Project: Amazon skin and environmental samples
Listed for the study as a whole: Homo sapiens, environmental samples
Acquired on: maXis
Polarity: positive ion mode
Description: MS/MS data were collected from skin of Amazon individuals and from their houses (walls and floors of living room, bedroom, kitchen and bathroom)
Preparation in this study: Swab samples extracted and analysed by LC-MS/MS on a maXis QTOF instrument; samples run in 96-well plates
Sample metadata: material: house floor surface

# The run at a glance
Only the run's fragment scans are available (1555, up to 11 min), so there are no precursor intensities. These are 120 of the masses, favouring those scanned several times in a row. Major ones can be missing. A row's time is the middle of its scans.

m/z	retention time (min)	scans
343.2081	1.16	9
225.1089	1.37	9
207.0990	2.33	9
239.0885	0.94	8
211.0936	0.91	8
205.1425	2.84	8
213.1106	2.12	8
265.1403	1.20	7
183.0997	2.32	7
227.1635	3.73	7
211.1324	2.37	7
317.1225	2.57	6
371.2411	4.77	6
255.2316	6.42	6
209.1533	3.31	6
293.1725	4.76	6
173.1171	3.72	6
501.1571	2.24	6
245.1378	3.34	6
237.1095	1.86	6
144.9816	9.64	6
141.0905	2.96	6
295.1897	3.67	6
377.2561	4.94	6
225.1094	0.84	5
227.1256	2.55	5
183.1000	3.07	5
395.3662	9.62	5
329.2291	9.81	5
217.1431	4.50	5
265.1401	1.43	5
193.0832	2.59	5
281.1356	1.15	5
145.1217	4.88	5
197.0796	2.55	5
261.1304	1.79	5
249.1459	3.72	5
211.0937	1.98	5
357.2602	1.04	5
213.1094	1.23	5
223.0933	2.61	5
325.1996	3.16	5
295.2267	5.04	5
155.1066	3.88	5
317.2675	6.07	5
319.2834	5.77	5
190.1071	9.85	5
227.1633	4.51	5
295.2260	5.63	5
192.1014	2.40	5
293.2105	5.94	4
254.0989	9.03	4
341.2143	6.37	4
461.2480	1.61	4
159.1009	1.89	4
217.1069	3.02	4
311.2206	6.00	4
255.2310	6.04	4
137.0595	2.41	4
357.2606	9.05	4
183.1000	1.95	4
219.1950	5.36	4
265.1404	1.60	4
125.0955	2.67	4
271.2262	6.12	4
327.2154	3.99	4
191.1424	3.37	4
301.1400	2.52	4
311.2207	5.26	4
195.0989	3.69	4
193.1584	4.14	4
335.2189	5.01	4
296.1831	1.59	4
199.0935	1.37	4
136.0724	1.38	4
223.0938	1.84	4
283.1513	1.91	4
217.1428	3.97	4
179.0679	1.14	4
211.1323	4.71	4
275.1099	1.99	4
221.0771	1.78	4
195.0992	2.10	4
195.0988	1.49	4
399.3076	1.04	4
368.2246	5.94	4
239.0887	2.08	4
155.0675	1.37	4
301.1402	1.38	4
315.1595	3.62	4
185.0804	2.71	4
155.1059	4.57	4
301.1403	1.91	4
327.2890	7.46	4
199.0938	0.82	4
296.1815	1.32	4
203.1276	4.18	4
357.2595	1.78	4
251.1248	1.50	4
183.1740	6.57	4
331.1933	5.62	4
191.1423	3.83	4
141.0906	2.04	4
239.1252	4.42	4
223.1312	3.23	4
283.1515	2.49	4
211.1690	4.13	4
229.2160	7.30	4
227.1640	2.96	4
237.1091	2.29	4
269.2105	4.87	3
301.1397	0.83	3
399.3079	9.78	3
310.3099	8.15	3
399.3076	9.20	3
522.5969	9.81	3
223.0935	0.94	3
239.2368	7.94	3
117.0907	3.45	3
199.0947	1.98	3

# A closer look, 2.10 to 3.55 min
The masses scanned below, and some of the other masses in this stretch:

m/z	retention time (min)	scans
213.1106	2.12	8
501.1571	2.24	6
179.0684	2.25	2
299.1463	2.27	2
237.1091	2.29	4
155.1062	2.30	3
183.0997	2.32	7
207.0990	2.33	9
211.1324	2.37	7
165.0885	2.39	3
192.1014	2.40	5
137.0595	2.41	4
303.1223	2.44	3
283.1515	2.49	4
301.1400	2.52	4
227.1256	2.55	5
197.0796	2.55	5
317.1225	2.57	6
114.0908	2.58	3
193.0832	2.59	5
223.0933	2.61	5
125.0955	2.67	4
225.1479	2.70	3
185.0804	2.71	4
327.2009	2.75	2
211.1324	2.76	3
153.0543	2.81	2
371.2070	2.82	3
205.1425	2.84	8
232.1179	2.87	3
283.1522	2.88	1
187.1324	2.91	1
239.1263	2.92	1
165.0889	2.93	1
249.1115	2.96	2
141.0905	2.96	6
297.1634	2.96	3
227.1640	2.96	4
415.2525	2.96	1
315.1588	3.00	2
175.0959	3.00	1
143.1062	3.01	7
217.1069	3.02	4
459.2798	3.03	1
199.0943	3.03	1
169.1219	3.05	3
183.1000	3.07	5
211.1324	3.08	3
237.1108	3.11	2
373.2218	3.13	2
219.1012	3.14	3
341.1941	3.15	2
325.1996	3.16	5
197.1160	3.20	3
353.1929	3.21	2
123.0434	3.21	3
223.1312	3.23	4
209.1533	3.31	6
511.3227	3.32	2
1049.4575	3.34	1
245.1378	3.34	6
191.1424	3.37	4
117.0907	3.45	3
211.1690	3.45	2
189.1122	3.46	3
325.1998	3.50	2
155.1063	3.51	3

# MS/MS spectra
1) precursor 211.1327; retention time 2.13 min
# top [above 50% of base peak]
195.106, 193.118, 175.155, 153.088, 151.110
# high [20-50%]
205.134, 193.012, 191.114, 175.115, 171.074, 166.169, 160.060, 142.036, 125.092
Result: Ion formula C12H19O3+; adduct and structure open. Some main peaks are unassigned, so the spectrum may be mixed.

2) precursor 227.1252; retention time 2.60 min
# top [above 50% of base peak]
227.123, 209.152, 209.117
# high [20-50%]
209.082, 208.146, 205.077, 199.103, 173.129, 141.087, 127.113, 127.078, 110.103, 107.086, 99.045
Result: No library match. Formula: undetermined.

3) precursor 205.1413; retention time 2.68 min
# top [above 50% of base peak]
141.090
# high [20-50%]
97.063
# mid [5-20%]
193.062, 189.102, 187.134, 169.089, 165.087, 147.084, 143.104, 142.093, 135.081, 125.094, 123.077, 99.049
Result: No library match. Formula: undetermined.

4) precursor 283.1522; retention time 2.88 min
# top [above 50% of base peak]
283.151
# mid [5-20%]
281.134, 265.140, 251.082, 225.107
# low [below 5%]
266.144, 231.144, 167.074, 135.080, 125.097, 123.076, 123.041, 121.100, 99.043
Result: Best ion formula, uncertain: C13H24NaO5+.

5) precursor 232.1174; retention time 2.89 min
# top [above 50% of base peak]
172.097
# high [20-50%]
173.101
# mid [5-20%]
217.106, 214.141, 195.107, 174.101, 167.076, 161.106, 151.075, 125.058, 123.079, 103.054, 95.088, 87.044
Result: Ion C10H18NO5+, likely [M+H]+ of C10H17NO5; structure open. This scan alone may not settle the call.
Candidates for C10H17NO5 [M+H]+, with the chance of each:
COC(=O)C(NC(=O)C(C)C(=O)O)C(C)C, p=0.08
2-[acetyl(2-acetyloxyethyl)amino]ethyl acetate, CC(=O)OCCN(CCOC(C)=O)C(C)=O, p=0.06
other, p=0.86
Annotated peaks:
87.044: C4H7O2+
103.054: C8H7+
123.079: C8H11O+
151.075: C9H11O2+
172.097: C8H14NO3+ (loss of C2H4O2)

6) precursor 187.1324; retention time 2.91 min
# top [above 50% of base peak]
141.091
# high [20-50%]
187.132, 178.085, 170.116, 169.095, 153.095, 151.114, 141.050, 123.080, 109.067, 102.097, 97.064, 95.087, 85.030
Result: Best ion formula, uncertain: C10H19O3+. Some main peaks are unassigned, so the spectrum may be mixed.

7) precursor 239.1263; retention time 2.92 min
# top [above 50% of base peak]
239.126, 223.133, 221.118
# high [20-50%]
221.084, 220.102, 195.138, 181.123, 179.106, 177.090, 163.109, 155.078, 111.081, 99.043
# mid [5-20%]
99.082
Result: Best ion formula, uncertain: C13H19O4+. This scan alone may not settle the call.

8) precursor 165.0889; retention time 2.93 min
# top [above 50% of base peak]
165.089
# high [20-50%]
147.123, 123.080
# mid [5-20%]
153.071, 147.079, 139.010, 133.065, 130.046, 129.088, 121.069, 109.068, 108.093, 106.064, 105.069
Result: Ion C8H14NaO2+, likely [M+Na]+ of C8H14O2; structure open.

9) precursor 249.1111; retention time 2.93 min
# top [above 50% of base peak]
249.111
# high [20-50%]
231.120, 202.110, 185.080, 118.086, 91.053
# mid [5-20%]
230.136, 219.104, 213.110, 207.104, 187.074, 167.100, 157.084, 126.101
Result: Best ion formula, uncertain: C14H17O4+. This scan alone may not settle the call.

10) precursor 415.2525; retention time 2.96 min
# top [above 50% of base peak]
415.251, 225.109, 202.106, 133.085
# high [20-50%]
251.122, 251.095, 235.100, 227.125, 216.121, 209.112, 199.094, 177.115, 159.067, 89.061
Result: Ion formula C18H39O10+; adduct and structure open. This scan alone may not settle the call. Some main peaks are unassigned, so the spectrum may be mixed.

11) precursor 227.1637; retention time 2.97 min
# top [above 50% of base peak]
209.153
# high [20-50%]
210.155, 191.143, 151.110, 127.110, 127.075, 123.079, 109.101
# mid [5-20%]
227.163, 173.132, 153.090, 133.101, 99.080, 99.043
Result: Ion C13H23O3+, likely [M+H]+ of C13H22O3; structure open.
Annotated peaks:
99.043: C5H7O2+
99.080: C6H11O+
109.101: C8H13+
127.075: C7H11O2+
133.101: C10H13+
153.090: C9H13O2+ (loss of C4H10O)
173.132: C13H17+ (loss of 3 H2O)
191.143: C13H19O+ (loss of 2 H2O)
209.153: C13H21O2+ (loss of H2O)
227.163: C13H23O3+ precursor

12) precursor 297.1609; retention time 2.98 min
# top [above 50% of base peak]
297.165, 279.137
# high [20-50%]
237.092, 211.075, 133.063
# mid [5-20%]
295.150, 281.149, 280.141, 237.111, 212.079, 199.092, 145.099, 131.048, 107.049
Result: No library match. Formula: undetermined.

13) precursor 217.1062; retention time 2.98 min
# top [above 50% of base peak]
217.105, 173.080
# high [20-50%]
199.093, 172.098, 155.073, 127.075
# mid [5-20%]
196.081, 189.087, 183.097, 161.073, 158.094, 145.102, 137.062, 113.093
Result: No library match. Candidate ion formulas, none certain: C9H14N4NaO+, score 0.26; C10H17O5+, score 0.13. By mass alone: 172.098 C8H14NO3+, 145.102 C11H13+.

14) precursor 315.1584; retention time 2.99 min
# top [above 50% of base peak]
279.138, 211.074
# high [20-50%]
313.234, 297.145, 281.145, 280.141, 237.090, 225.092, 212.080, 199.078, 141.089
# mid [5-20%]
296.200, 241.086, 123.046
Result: Best ion formula, uncertain: C19H23O4+.

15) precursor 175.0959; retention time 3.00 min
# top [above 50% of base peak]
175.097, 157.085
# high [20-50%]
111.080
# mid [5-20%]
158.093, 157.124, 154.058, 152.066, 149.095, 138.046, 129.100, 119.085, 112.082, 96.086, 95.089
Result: Best ion formula, uncertain: C8H15O4+.

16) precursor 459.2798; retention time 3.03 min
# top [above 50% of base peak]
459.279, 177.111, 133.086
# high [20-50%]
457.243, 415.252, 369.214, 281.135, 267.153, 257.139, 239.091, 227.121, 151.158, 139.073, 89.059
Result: Ion formula C20H43O11+; adduct and structure open. This scan alone may not settle the call. Some main peaks are unassigned, so the spectrum may be mixed.

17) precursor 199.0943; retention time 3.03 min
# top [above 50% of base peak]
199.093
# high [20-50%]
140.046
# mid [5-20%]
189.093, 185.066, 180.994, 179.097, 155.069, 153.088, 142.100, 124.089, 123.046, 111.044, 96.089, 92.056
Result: Best ion formula, uncertain: C8H16NaO4+. Another ion of the same compound would help confirm this. Some main peaks are unassigned, so the spectrum may be mixed.

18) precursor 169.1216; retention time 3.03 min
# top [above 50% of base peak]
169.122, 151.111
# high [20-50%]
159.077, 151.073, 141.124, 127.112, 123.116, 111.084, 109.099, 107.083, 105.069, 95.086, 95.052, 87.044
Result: Ion formula C10H17O2+; adduct and structure open. Some main peaks are unassigned, so the spectrum may be mixed.

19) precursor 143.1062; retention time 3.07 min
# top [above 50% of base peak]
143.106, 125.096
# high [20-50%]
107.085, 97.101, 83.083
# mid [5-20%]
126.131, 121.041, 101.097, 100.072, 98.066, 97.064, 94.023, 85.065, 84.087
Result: Ion C8H15O2+, likely [M+H]+ of C8H14O2; structure open. This scan alone may not settle the call.
Candidates for C8H14O2 [M+H]+, with the chance of each:
gamma-Octanolactone, CCCCC1CCC(=O)O1, p=0.16
CCCC1CCCC(=O)O1, p=0.11
4,6-dimethyloxepan-2-one, CC1COC(=O)CC(C)C1, p=0.10
other, p=0.63
Annotated peaks:
85.065: C5H9O+ (loss of C3H6O)
97.064: C6H9O+ (loss of C2H6O)
97.101: C7H13+ (loss of CH2O2)
107.085: C8H11+ (loss of 2 H2O)
125.096: C8H13O+ (loss of H2O)
143.106: C8H15O2+ precursor

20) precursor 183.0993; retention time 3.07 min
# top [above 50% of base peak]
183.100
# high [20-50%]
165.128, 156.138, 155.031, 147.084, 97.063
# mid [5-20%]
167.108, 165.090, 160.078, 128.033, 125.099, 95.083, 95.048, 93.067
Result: Best ion formula, uncertain: C6H11N6O+. This scan alone may not settle the call. Some main peaks are unassigned, so the spectrum may be mixed.

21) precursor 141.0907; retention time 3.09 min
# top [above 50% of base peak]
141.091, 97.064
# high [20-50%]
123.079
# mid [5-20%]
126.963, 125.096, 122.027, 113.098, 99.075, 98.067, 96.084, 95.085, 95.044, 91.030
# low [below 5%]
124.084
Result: Ion formula C8H13O2+; adduct and structure open. This scan alone may not settle the call.
Candidates for C8H12O2 [M+H]+, with the chance of each:
6-ethyl-2-methyl-3,4-dihydro-2H-pyran-4-one, CCC1=CC(=O)CC(C)O1, p=0.08
4-cyclopropylpent-2-enoic acid, CC(C=CC(=O)O)C1CC1, p=0.03
other, p=0.89
Annotated peaks:
95.085: C7H11+ (loss of CH2O2)
97.064: C6H9O+ (loss of C2H4O)
123.079: C8H11O+ (loss of H2O)
141.091: C8H13O2+ precursor

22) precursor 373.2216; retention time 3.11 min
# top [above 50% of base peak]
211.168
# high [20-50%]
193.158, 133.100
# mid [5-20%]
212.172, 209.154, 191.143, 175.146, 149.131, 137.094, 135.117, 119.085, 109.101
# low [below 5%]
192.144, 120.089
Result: Ion formula C19H33O7+; adduct and structure open. Class: Fatty Acyls.
Annotated peaks:
109.101: C8H13+
119.085: C9H11+
135.117: C10H15+
191.143: C13H19O+
193.158: C13H21O+
209.154: C13H21O2+
211.168: C13H23O2+

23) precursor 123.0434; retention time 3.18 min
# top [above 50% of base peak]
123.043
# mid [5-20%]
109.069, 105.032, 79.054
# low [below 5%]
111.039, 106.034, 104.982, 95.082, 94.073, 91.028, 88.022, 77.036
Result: Best ion formula, uncertain: C7H7O2+. May be an in-source fragment.

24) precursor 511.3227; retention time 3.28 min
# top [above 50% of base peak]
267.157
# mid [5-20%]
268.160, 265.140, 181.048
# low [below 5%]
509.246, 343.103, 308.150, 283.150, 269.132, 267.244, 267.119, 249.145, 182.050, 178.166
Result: Ion formula C26H48NaO8+; adduct and structure open.
Annotated peaks:
181.048: C7H10NaO4+
265.140: C13H22NaO4+
267.157: C13H24NaO4+

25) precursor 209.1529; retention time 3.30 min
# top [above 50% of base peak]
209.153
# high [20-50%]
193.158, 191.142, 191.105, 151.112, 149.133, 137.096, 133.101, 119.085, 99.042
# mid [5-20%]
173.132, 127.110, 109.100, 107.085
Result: Ion formula C13H21O2+; adduct and structure open.
Annotated peaks:
107.085: C8H11+
119.085: C9H11+ (loss of C4H10O2)
133.101: C10H13+ (loss of C3H8O2)
137.096: C9H13O+ (loss of C4H8O)
149.133: C11H17+ (loss of C2H4O2)
151.112: C10H15O+ (loss of C3H6O)
173.132: C13H17+ (loss of 2 H2O)
191.142: C13H19O+ (loss of H2O)
209.153: C13H21O2+ precursor

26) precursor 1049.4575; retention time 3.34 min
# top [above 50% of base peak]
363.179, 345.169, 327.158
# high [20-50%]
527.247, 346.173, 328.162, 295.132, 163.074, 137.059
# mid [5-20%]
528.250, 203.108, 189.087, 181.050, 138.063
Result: Ion formula C52H73O22+; adduct and structure open. Class: Lignan glycosides.
Annotated peaks:
137.059: C8H9O2+
163.074: C10H11O2+
181.050: C9H9O4+
295.132: C19H19O3+
327.158: C20H23O4+
345.169: C20H25O5+
363.179: C20H27O6+

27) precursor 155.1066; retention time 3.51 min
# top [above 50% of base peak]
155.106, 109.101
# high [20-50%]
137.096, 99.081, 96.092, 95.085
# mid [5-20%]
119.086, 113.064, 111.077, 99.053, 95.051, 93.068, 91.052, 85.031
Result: Ion formula C9H15O2+; adduct and structure open.
Candidates for C9H14O2 [M+H]+, with the chance of each:
Octahydrocoumarin, trans-(-)-, O=C1CCC2CCCCC2O1, p=0.06
Boschnialactone, CC1CCC2CC(=O)OCC12, p=0.03
CCCCC1C=CCC(=O)O1 (in silico), p=0.03
6-but-3-enyloxan-2-one, C=CCCC1CCCC(=O)O1, p=0.03
other, p=0.85
Annotated peaks:
95.085: C7H11+ (loss of C2H4O2)
99.081: C6H11O+ (loss of C3H4O)
109.101: C8H13+ (loss of CH2O2)
119.086: C9H11+ (loss of 2 H2O)
137.096: C9H13O+ (loss of H2O)
155.106: C9H15O2+ precursor

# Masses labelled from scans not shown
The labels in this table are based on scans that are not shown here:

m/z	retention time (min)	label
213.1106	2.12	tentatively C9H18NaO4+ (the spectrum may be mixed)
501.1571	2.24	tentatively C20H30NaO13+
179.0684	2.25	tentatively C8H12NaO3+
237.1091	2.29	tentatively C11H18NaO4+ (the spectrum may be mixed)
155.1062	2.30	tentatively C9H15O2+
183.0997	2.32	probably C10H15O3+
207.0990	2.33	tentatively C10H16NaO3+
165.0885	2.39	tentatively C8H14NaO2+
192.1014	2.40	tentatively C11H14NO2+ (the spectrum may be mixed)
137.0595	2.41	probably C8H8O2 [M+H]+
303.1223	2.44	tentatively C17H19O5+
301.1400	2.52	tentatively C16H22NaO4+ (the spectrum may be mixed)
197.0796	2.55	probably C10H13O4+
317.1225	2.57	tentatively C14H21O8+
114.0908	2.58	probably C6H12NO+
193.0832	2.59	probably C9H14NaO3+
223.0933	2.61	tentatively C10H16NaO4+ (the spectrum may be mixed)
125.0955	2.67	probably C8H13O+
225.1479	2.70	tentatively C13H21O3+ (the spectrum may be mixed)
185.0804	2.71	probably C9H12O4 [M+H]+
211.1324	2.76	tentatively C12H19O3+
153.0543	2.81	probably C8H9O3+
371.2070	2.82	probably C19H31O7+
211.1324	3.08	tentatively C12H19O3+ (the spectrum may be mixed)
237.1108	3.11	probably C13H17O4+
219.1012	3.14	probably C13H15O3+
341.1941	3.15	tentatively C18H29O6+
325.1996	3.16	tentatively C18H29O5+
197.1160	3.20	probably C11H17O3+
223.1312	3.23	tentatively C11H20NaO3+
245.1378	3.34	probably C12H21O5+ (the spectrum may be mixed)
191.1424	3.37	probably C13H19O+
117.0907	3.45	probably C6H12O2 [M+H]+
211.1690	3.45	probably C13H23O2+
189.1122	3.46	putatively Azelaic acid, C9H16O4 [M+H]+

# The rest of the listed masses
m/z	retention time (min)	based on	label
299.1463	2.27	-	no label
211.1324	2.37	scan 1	probably C12H19O3+ (the spectrum may be mixed)
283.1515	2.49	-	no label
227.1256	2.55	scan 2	no label
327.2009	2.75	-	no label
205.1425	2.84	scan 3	no label
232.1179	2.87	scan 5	probably C10H17NO5 [M+H]+
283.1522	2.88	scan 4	tentatively C13H24NaO5+
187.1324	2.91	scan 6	tentatively C10H19O3+ (the spectrum may be mixed)
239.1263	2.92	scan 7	tentatively C13H19O4+
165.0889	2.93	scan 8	probably C8H14O2 [M+Na]+
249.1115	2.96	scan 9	tentatively C14H17O4+
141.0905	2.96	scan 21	probably C8H13O2+
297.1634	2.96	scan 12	no label
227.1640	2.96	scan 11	probably C13H22O3 [M+H]+
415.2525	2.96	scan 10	probably C18H39O10+ (the spectrum may be mixed)
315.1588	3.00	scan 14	tentatively C19H23O4+
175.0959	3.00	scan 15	tentatively C8H15O4+
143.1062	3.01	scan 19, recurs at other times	probably C8H14O2 [M+H]+ (perhaps background, or a peak's tail)
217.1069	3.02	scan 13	no label
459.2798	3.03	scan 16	probably C20H43O11+ (the spectrum may be mixed)
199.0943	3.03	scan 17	tentatively C8H16NaO4+ (the spectrum may be mixed)
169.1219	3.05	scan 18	probably C10H17O2+ (the spectrum may be mixed)
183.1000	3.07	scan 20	tentatively C6H11N6O+ (the spectrum may be mixed)
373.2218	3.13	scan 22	C19H33O7+
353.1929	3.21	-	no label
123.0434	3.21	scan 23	tentatively C7H7O2+
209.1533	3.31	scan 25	C13H21O2+
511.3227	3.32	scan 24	C26H48NaO8+
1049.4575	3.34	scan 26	C52H73O22+
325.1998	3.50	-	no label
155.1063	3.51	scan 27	C9H15O2+